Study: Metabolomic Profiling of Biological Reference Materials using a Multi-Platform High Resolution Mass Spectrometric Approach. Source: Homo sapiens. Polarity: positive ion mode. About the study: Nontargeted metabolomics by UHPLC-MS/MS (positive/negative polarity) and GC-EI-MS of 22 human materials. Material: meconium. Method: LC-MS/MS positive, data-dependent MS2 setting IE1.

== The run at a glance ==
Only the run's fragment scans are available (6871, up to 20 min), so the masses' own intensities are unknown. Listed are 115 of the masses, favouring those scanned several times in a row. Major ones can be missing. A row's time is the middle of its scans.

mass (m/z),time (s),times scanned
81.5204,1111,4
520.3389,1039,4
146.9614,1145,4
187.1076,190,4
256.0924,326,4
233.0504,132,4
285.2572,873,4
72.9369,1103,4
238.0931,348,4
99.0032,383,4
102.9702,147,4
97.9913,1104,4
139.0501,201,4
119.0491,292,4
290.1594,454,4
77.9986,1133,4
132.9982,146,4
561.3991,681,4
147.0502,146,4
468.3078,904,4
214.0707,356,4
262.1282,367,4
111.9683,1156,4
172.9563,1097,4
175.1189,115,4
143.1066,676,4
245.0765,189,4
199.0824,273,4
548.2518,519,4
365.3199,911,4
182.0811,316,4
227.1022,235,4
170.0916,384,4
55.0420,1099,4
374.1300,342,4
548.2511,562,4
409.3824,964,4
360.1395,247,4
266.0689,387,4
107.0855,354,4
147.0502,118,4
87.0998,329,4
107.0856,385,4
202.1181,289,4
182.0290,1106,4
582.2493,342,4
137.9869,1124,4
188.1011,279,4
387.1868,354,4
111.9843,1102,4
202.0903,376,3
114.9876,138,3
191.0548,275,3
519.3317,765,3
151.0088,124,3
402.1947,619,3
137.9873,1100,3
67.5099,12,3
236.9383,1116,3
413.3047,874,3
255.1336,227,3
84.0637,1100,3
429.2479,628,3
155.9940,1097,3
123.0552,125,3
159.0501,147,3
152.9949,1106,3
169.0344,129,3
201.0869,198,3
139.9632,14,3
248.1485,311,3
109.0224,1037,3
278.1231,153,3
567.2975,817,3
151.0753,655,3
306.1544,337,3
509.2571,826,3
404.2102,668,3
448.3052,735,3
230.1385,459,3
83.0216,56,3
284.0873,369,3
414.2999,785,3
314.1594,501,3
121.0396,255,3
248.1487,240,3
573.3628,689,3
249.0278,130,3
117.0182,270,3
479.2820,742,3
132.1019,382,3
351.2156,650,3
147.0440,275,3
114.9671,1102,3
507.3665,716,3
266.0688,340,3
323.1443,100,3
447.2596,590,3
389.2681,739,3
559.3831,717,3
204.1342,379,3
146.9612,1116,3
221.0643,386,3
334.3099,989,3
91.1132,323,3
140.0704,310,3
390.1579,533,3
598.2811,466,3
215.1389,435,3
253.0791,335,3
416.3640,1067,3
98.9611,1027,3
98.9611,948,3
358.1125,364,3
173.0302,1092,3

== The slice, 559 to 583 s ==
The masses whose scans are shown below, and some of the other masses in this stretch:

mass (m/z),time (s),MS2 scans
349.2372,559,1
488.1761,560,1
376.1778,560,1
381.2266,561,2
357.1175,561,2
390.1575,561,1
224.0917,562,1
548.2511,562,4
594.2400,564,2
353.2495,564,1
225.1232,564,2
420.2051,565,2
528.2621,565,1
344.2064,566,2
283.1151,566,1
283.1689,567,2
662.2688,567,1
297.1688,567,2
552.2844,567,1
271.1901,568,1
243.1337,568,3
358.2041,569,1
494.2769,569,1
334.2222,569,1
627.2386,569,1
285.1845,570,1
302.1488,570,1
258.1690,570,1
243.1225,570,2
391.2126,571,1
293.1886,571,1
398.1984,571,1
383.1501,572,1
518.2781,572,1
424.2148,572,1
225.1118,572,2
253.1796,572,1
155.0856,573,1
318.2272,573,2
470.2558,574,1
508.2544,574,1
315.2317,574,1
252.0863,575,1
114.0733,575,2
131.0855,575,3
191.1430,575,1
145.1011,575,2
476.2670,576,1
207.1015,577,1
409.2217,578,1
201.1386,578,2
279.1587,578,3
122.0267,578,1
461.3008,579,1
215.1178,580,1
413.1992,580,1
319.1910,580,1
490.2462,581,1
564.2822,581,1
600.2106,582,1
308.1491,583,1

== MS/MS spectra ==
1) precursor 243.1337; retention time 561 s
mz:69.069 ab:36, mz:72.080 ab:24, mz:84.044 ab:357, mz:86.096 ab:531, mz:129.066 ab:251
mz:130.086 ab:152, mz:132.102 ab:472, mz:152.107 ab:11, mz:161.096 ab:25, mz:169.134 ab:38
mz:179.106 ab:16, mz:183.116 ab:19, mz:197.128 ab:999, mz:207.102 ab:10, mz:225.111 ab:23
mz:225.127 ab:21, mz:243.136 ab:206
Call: Likely formula C11H18N2O4 ([M+H]+, ion C11H19N2O4+). Estimated probability 0.83. Class: Carboxylic acids and derivatives.
Chance of each structure for C11H18N2O4 [M+H]+: 3-(5-butan-2-yl-3,6-dioxopiperazin-2-yl)propanoic acid, CCC(C)C1NC(=O)C(CCC(=O)O)NC1=O, p=6% | PyroglutamylIsoleucine, CCC(C)C(NC(=O)C1CCC(=O)N1)C(=O)O, p=6% | Pyroglutamylleucine, CC(C)CC(NC(=O)C1CCC(=O)N1)C(=O)O, p=5% | other, p=83%
Peaks: m/z 84.044 C4H6NO+ | m/z 86.096 C5H12N+ | m/z 129.066 C5H9N2O2+ | m/z 130.086 C6H12NO2+ | m/z 132.102 C6H14NO2+ | m/z 197.128 C10H17N2O2+ | m/z 243.136 precursor

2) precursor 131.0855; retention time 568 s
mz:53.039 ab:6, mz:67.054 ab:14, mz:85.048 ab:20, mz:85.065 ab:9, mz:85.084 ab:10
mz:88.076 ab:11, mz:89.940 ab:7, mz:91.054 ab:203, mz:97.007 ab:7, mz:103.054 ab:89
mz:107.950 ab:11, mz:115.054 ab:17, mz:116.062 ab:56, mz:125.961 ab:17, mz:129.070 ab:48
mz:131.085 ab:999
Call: Ion formula C10H11+; adduct and structure open. Estimated probability 1.00.
Peaks: m/z 67.054 C5H7+ | m/z 91.054 C7H7+ | m/z 103.054 C8H7+ | m/z 115.054 C9H7+ | m/z 116.062 C9H8+• | m/z 131.085 precursor

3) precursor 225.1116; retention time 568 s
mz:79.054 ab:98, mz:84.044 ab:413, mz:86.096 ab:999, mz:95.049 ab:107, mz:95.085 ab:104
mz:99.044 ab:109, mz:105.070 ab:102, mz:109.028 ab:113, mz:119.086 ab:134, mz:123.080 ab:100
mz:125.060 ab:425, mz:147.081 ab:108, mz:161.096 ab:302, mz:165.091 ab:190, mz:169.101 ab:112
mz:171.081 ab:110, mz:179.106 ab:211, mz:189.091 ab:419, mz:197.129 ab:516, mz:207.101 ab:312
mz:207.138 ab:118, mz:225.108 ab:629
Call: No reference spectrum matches. No confident formula. Neutral losses: H2O to 207.101, 2 H2O to 189.091, CH2O2 to 179.106, CH2O2 + H2O to 161.096. By mass alone: 165.091 C10H13O2+, 125.060 C7H9O2+, 123.080 C8H11O+, 119.086 C9H11+, 109.028 C6H5O2+, 105.070 C8H9+, 99.044 C5H7O2+, 95.085 C7H11+, 95.049 C6H7O+, 86.096 C5H12N+, 79.054 C6H7+. Commonly read as 86.096 (leucine or isoleucine immonium), though other structures fit.

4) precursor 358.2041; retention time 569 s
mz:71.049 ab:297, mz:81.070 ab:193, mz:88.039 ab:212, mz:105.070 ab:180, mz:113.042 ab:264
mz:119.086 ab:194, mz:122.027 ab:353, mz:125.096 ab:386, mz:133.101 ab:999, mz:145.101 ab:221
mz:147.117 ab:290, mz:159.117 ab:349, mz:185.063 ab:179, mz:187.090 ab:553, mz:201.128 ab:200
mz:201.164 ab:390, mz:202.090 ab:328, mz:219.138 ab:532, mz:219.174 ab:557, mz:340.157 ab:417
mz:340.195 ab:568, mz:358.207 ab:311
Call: Best ion formula, uncertain: C18H32NO4S+. Estimated probability 0.82.
Peaks: m/z 71.049 C4H7O+ | m/z 81.070 C6H9+ | m/z 88.039 C3H6NO2+ | m/z 105.070 C8H9+ | m/z 113.042 C6H9S+ | m/z 119.086 C9H11+ | m/z 122.027 C3H8NO2S+ | m/z 125.096 C8H13O+ | m/z 133.101 C10H13+ | m/z 145.101 C11H13+ | m/z 147.117 C11H15+ | m/z 159.117 C12H15+ | m/z 185.063 C9H13O2S+ | m/z 201.164 C15H21+ | m/z 202.090 C9H16NO2S+ | m/z 219.138 C14H19O2+ | m/z 219.174 C15H23O+ | m/z 340.195 C18H30NO3S+ | m/z 358.207 precursor

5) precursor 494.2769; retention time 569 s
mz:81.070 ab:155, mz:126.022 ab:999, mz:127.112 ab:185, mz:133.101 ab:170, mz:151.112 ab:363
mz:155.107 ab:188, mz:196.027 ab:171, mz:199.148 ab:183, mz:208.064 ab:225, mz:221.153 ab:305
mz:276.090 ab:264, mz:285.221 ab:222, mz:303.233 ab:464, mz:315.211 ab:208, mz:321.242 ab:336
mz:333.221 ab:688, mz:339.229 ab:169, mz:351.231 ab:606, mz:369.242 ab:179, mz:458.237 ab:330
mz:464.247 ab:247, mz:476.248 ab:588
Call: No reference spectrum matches. No confident formula. By mass alone: 155.107 C9H15O2+, 151.112 C10H15O+, 133.101 C10H13+, 127.112 C8H15O+, 81.070 C6H9+.

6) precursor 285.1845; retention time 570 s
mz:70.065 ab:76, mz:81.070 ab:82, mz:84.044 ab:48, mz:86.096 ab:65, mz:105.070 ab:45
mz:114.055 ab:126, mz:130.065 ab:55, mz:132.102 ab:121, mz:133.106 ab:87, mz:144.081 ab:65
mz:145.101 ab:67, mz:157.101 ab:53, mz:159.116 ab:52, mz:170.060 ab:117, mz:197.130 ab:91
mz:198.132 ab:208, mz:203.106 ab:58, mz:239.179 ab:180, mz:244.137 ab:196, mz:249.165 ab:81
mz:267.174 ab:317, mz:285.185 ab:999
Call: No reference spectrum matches. No confident formula. Neutral losses: H2O to 267.174, CH2O2 to 239.179. By mass alone: 159.116 C12H15+, 157.101 C12H13+, 145.101 C11H13+, 105.070 C8H9+, 86.096 C5H12N+, 84.044 C4H6NO+, 81.070 C6H9+, 70.065 C4H8N+. Commonly read as 86.096 (leucine or isoleucine immonium), 84.044 (glutamate or glutamine fragment), 70.065 (proline immonium), though other structures fit.

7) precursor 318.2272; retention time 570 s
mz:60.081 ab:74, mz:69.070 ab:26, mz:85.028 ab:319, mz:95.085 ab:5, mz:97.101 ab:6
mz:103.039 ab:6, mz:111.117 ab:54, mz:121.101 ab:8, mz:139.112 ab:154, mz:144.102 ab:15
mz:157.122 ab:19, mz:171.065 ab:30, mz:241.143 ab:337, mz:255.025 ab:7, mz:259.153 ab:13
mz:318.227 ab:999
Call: Lipid: CAR 9:0;O (C16H31NO5, [M+H]+).
Peaks: m/z 60.081 C3H10N+ | m/z 69.070 C5H9+ | m/z 85.028 C4H5O2+ | m/z 111.117 C8H15+ | m/z 139.112 C9H15O+ | m/z 144.102 C7H14NO2+ | m/z 157.122 C9H17O2+ | m/z 171.065 C8H11O4+ | m/z 241.143 C13H21O4+ | m/z 318.227 precursor

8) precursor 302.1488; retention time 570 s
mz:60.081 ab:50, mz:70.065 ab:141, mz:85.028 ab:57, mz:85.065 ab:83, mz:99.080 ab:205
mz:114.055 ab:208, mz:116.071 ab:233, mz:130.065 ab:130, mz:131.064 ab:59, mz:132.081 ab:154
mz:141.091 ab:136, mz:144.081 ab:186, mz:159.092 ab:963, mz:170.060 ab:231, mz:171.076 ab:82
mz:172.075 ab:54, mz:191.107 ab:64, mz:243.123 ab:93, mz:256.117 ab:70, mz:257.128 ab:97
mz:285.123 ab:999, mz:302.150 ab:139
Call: C16H19N3O3, [M+H]+: trp-pro or an isomer (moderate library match). NC(Cc1c[nH]c2ccccc12)C(=O)N1CCCC1C(=O)O.
Peaks: m/z 132.081 C9H10N+ | m/z 144.081 C10H10N+ | m/z 159.092 C10H11N2+ | m/z 170.060 C11H8NO+ | m/z 257.128 C15H17N2O2+ | m/z 285.123 C16H17N2O3+ | m/z 302.150 precursor

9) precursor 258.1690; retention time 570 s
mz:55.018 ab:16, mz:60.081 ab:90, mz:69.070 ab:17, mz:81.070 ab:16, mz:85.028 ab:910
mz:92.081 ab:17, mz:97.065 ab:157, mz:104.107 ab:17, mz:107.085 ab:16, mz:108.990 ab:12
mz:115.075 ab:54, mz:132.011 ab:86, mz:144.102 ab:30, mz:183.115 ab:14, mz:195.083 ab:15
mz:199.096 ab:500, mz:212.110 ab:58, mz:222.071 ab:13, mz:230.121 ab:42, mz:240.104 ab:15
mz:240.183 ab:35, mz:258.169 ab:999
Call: acylcarnitine; CAR 6:1; C13H23NO4; [M+H]+.
Peaks: m/z 60.081 C3H10N+ | m/z 85.028 C4H5O2+ | m/z 97.065 C6H9O+ | m/z 115.075 C6H11O2+ | m/z 199.096 C10H15O4+ | m/z 258.169 precursor

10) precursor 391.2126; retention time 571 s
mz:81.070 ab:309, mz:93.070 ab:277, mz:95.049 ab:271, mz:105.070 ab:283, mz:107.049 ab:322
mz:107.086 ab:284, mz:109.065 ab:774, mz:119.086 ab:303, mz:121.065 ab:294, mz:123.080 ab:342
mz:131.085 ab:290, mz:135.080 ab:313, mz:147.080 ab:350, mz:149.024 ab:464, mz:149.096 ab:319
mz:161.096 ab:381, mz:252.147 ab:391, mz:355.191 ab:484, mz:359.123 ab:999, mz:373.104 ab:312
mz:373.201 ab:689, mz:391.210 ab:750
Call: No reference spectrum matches. No confident formula. Neutral losses: 2 H2O to 355.191. By mass alone: 149.096 C10H13O+, 135.080 C9H11O+, 131.085 C10H11+, 123.080 C8H11O+, 121.065 C8H9O+, 119.086 C9H11+, 109.065 C7H9O+, 107.086 C8H11+, 107.049 C7H7O+, 105.070 C8H9+, 95.049 C6H7O+, 93.070 C7H9+, 81.070 C6H9+.

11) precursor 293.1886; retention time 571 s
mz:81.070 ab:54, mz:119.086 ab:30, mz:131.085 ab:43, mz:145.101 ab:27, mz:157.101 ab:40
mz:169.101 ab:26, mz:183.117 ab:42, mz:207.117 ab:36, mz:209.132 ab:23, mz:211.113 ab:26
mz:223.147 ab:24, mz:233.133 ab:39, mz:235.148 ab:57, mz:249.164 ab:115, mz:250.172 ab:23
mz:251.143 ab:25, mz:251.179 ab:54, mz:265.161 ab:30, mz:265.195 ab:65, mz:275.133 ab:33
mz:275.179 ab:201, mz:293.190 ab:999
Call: Ion formula C21H25O+; adduct and structure open. Estimated probability 0.99.
Chance of each structure for C21H28O3 [M+H-2H2O]+: CC(=O)C1(O)CCC2C3C=CC4=CC(O)C=CC4(C)C3CCC21C, p=11% | other, p=89%
Peaks: m/z 81.070 C6H9+ | m/z 119.086 C9H11+ | m/z 131.085 C10H11+ | m/z 145.101 C11H13+ | m/z 157.101 C12H13+ | m/z 169.101 C13H13+ | m/z 183.117 C14H15+ | m/z 207.117 C16H15+ | m/z 209.132 C16H17+ | m/z 211.113 C15H15O+ | m/z 223.147 C17H19+ | m/z 233.133 C18H17+ | m/z 235.148 C18H19+ | m/z 249.164 C19H21+ | m/z 250.172 C19H22+• | m/z 251.143 C18H19O+ | m/z 251.179 C19H23+ | m/z 265.195 C20H25+ | m/z 275.179 C21H23+ | m/z 293.190 precursor

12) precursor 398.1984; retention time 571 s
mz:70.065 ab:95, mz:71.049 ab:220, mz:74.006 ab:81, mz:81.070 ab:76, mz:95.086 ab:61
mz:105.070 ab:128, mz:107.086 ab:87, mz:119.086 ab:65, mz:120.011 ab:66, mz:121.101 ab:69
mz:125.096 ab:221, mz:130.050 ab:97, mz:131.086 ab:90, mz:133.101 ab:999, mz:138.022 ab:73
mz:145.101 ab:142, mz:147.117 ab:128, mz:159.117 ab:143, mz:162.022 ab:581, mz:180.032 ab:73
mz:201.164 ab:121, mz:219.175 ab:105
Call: Ion formula C20H32NO5S+; adduct and structure open. Estimated probability 0.95.
Peaks: m/z 70.065 C4H8N+ | m/z 71.049 C4H7O+ | m/z 74.006 C2H4NS+ | m/z 81.070 C6H9+ | m/z 95.086 C7H11+ | m/z 105.070 C8H9+ | m/z 107.086 C8H11+ | m/z 119.086 C9H11+ | m/z 120.011 C3H6NO2S+ | m/z 121.101 C9H13+ | m/z 125.096 C8H13O+ | m/z 130.050 C5H8NO3+ | m/z 131.086 C10H11+ | m/z 133.101 C10H13+ | m/z 138.022 C3H8NO3S+ | m/z 145.101 C11H13+ | m/z 147.117 C11H15+ | m/z 159.117 C12H15+ | m/z 162.022 C5H8NO3S+ | m/z 180.032 C5H10NO4S+ | m/z 201.164 C15H21+ | m/z 219.175 C15H23O+

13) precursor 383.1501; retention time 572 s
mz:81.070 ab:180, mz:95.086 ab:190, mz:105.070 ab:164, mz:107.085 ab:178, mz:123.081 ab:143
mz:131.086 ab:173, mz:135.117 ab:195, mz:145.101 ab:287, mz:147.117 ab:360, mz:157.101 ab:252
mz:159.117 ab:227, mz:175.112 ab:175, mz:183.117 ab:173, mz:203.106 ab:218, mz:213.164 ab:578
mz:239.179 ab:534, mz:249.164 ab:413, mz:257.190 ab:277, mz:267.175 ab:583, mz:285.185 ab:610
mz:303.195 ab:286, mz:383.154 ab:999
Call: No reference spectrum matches. No confident formula. By mass alone: 159.117 C12H15+, 157.101 C12H13+, 147.117 C11H15+, 145.101 C11H13+, 135.117 C10H15+, 131.086 C10H11+, 123.081 C8H11O+, 107.085 C8H11+, 105.070 C8H9+, 95.086 C7H11+, 81.070 C6H9+.

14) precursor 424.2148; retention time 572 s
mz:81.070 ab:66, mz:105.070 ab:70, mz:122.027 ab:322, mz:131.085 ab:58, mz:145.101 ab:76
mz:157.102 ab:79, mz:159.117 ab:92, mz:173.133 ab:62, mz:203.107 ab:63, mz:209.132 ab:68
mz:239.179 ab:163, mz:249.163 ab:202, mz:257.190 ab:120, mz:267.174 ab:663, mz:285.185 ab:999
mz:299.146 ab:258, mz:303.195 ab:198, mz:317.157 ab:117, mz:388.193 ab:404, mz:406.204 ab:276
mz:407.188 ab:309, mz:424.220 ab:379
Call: Best ion formula, uncertain: C22H34NO5S+. Estimated probability 0.79.
Peaks: m/z 81.070 C6H9+ | m/z 105.070 C8H9+ | m/z 122.027 C3H8NO2S+ | m/z 131.085 C10H11+ | m/z 145.101 C11H13+ | m/z 157.102 C12H13+ | m/z 159.117 C12H15+ | m/z 173.133 C13H17+ | m/z 203.107 C13H15O2+ | m/z 209.132 C16H17+ | m/z 239.179 C18H23+ | m/z 249.163 C19H21+ | m/z 257.190 C18H25O+ | m/z 267.174 C19H23O+ | m/z 285.185 C19H25O2+ | m/z 299.146 C19H23OS+ | m/z 303.195 C19H27O3+ | m/z 317.157 C19H25O2S+ | m/z 388.193 C22H30NO3S+ | m/z 406.204 C22H32NO4S+ | m/z 407.188 C22H31O5S+ | m/z 424.220 precursor

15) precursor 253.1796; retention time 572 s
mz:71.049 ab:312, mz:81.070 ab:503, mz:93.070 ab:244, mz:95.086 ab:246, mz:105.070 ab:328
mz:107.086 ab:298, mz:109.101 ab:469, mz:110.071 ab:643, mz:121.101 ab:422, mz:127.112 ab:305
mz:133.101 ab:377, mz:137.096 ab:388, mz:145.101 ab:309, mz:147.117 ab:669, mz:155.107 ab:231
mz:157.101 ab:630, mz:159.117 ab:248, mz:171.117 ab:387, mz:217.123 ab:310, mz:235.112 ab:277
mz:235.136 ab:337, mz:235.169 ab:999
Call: Likely formula C15H24O3 ([M+H]+, ion C15H25O3+). Estimated probability 0.84.
Peaks: m/z 71.049 C4H7O+ | m/z 81.070 C6H9+ | m/z 93.070 C7H9+ | m/z 95.086 C7H11+ | m/z 105.070 C8H9+ | m/z 107.086 C8H11+ | m/z 109.101 C8H13+ | m/z 121.101 C9H13+ | m/z 127.112 C8H15O+ | m/z 133.101 C10H13+ | m/z 137.096 C9H13O+ | m/z 147.117 C11H15+ | m/z 155.107 C9H15O2+ | m/z 157.101 C12H13+ | m/z 159.117 C12H15+ | m/z 171.117 C13H15+ | m/z 235.169 C15H23O2+

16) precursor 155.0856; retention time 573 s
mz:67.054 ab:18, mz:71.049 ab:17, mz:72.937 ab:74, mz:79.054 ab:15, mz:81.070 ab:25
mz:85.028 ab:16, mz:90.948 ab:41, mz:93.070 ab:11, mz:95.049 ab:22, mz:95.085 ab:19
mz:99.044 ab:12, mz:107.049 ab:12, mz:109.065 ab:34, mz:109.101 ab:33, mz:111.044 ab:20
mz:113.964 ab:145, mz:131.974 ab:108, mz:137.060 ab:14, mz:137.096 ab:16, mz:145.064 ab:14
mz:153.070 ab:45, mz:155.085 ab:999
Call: Best ion formula, uncertain: C12H11+. This spectrum alone may not be enough to confirm it.

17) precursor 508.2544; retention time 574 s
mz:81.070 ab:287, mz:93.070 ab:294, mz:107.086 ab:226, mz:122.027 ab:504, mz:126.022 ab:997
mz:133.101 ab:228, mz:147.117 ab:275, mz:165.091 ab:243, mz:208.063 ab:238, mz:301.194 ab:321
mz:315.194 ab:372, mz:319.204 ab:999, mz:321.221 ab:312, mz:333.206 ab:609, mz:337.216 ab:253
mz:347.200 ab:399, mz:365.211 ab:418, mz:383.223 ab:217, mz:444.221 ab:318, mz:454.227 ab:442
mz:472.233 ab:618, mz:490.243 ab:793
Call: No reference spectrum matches. No confident formula. Neutral losses: H2O to 490.243, 2 H2O to 472.233. By mass alone: 165.091 C10H13O2+, 147.117 C11H15+, 133.101 C10H13+, 107.086 C8H11+, 93.070 C7H9+, 81.070 C6H9+.

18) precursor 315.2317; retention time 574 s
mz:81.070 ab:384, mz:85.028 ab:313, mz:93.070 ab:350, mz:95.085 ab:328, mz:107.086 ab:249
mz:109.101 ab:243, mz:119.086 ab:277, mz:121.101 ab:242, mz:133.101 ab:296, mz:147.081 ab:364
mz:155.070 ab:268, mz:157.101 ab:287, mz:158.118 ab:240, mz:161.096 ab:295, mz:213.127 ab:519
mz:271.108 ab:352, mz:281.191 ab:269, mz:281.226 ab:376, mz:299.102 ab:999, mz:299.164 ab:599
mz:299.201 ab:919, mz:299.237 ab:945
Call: Best ion formula, uncertain: C21H31O2+. Estimated probability 0.86.
Chance of each structure: Alfaxalone, CC(=O)C1CCC2C3CCC4CC(O)CCC4(C)C3C(=O)CC12C as [M+H-H2O]+, p=11% | 17alpha-hydroxypregnenolone, CC(=O)C1(O)CCC2C3CC=C4CC(O)CCC4(C)C3CCC21C as [M+H-H2O]+, p=8% | 16-Dehydropregnenolone, CC(=O)C1=CCC2C3CC=C4CC(O)CCC4(C)C3CCC12C as [M+H]+, p=7% | other, p=74%
Peaks: m/z 81.070 C6H9+ | m/z 85.028 C4H5O2+ | m/z 93.070 C7H9+ | m/z 95.085 C7H11+ | m/z 107.086 C8H11+ | m/z 109.101 C8H13+ | m/z 119.086 C9H11+ | m/z 121.101 C9H13+ | m/z 133.101 C10H13+ | m/z 147.081 C10H11O+ | m/z 157.101 C12H13+ | m/z 161.096 C11H13O+ | m/z 213.127 C15H17O+ | m/z 281.191 C20H25O+ | m/z 299.201 C20H27O2+

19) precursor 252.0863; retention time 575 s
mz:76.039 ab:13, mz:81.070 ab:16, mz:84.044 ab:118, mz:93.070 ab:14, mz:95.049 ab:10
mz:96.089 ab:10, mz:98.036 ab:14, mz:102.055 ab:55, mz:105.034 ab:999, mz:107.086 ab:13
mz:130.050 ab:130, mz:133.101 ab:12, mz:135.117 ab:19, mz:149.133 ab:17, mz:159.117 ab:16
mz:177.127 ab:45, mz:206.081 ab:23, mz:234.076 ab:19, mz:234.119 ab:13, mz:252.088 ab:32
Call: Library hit: 2-(phenylcarbonylamino)pentanedioic acid; C12H13NO5; [M+H]+; O=C(O)CCC(NC(=O)c1ccccc1)C(=O)O. Belongs to Carboxylic acids and derivatives.
Peaks: m/z 84.044 C4H6NO+ | m/z 102.055 C4H8NO2+ | m/z 105.034 C7H5O+ benzoyl | m/z 130.050 C5H8NO3+ | m/z 206.081 C11H12NO3+ | m/z 234.076 C12H12NO4+ | m/z 252.088 precursor

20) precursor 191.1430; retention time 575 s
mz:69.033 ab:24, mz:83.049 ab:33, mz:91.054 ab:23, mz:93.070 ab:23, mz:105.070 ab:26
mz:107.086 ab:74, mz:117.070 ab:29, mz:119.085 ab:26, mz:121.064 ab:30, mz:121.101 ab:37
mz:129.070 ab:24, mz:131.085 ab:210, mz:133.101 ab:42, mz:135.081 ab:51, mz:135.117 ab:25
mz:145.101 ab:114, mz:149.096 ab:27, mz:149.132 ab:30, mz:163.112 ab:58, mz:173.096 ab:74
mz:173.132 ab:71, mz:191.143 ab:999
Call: Ion formula C13H19O+; adduct and structure open. Estimated probability 1.00.
Peaks: m/z 69.033 C4H5O+ | m/z 83.049 C5H7O+ | m/z 91.054 C7H7+ | m/z 93.070 C7H9+ | m/z 105.070 C8H9+ | m/z 107.086 C8H11+ | m/z 117.070 C9H9+ | m/z 119.085 C9H11+ | m/z 121.064 C8H9O+ | m/z 121.101 C9H13+ | m/z 129.070 C10H9+ | m/z 131.085 C10H11+ | m/z 133.101 C10H13+ | m/z 135.081 C9H11O+ | m/z 135.117 C10H15+ | m/z 145.101 C11H13+ | m/z 149.096 C10H13O+ | m/z 149.132 C11H17+ | m/z 163.112 C11H15O+ | m/z 173.132 C13H17+ | m/z 191.143 precursor

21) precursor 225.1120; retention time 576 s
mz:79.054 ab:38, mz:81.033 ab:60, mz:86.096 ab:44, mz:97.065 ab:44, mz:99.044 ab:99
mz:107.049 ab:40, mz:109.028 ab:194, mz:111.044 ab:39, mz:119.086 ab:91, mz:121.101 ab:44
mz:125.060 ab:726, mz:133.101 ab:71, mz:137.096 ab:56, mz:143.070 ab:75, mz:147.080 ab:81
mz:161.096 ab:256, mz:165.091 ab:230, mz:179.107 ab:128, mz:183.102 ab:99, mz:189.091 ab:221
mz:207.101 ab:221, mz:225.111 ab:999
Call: Ion formula C12H17O4+; adduct and structure open. Estimated probability 1.00.
Peaks: m/z 79.054 C6H7+ | m/z 81.033 C5H5O+ | m/z 97.065 C6H9O+ | m/z 99.044 C5H7O2+ | m/z 107.049 C7H7O+ | m/z 109.028 C6H5O2+ | m/z 111.044 C6H7O2+ | m/z 119.086 C9H11+ | m/z 121.101 C9H13+ | m/z 125.060 C7H9O2+ | m/z 133.101 C10H13+ | m/z 137.096 C9H13O+ | m/z 143.070 C7H11O3+ | m/z 147.080 C10H11O+ | m/z 161.096 C11H13O+ | m/z 165.091 C10H13O2+ | m/z 179.107 C11H15O2+ | m/z 183.102 C10H15O3+ | m/z 189.091 C12H13O2+ | m/z 207.101 C12H15O3+ | m/z 225.111 precursor

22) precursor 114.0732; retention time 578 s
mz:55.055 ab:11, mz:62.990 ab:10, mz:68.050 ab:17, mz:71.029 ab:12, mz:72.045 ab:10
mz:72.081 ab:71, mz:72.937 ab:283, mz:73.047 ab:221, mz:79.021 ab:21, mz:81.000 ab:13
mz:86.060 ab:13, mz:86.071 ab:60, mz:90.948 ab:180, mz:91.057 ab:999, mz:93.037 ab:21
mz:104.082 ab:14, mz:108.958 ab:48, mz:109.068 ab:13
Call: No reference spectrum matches. No confident formula.

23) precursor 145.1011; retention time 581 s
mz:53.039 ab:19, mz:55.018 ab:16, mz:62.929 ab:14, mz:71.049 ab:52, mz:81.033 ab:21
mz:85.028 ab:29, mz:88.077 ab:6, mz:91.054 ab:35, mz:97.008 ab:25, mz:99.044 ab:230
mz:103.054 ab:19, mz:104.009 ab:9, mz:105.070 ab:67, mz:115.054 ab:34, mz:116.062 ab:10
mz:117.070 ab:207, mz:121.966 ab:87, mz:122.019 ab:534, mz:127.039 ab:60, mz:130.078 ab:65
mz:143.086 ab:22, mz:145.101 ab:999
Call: Ion formula C11H13+; adduct and structure open.

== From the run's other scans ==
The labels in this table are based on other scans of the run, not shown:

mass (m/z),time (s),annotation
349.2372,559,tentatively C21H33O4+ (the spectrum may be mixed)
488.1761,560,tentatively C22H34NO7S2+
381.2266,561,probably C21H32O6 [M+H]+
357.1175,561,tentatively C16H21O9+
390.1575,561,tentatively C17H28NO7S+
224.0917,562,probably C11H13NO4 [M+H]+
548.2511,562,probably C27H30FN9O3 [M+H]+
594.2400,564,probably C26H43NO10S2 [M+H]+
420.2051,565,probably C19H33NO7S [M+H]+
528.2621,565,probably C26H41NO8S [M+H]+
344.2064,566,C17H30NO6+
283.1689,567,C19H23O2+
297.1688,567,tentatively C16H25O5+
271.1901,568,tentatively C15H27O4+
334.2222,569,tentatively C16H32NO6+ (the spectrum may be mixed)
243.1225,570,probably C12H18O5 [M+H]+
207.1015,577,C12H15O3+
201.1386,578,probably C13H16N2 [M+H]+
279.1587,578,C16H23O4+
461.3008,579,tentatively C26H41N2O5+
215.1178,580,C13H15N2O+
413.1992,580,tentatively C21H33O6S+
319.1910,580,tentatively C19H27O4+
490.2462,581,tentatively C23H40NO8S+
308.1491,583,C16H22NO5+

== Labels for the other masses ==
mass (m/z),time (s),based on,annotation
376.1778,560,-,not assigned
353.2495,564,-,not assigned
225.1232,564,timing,probably [M+H-H2O]+ of the molecule that gives 243.1337 (C11H18N2O4)
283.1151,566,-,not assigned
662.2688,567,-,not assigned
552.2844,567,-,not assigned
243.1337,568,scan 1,probably C11H18N2O4 [M+H]+
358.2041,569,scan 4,tentatively C18H32NO4S+
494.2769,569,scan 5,not assigned
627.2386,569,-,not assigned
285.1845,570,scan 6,not assigned
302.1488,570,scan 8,"tentatively trp-pro or an isomer, C16H19N3O3 [M+H]+"
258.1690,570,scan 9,"CAR 6:1, C13H23NO4 [M+H]+"
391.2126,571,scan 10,not assigned
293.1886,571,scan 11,C21H25O+
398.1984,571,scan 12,C20H32NO5S+
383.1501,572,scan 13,not assigned
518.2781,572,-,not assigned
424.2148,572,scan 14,tentatively C22H34NO5S+
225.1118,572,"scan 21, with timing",probably [M+H-H2O]+ of the molecule that gives 243.1225 (C12H18O5)
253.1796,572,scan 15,probably C15H24O3 [M+H]+
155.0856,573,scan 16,tentatively C12H11+
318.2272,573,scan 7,"CAR 9:0;O, C16H31NO5 [M+H]+"
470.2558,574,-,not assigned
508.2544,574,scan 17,not assigned
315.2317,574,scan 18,tentatively C21H31O2+
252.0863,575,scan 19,"putatively 2-(phenylcarbonylamino)pentanedioic acid, C12H13NO5 [M+H]+"
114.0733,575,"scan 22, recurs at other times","not assigned (perhaps background, or a peak's tail)"
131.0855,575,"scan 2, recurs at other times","C10H11+ (perhaps background, or a peak's tail)"
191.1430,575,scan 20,C13H19O+
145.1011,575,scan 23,probably C11H13+
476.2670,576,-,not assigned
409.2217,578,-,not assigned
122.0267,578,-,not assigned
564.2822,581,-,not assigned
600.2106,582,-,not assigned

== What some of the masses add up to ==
- At 568 s, 2 masses probably come from one molecule, C11H18N2O4: 243.1337 [M+H]+ and 225.1232 [M+H-H2O]+.
- At 570 s, 2 masses probably come from one molecule, C12H18O5: 243.1225 [M+H]+ and 225.1118 [M+H-H2O]+.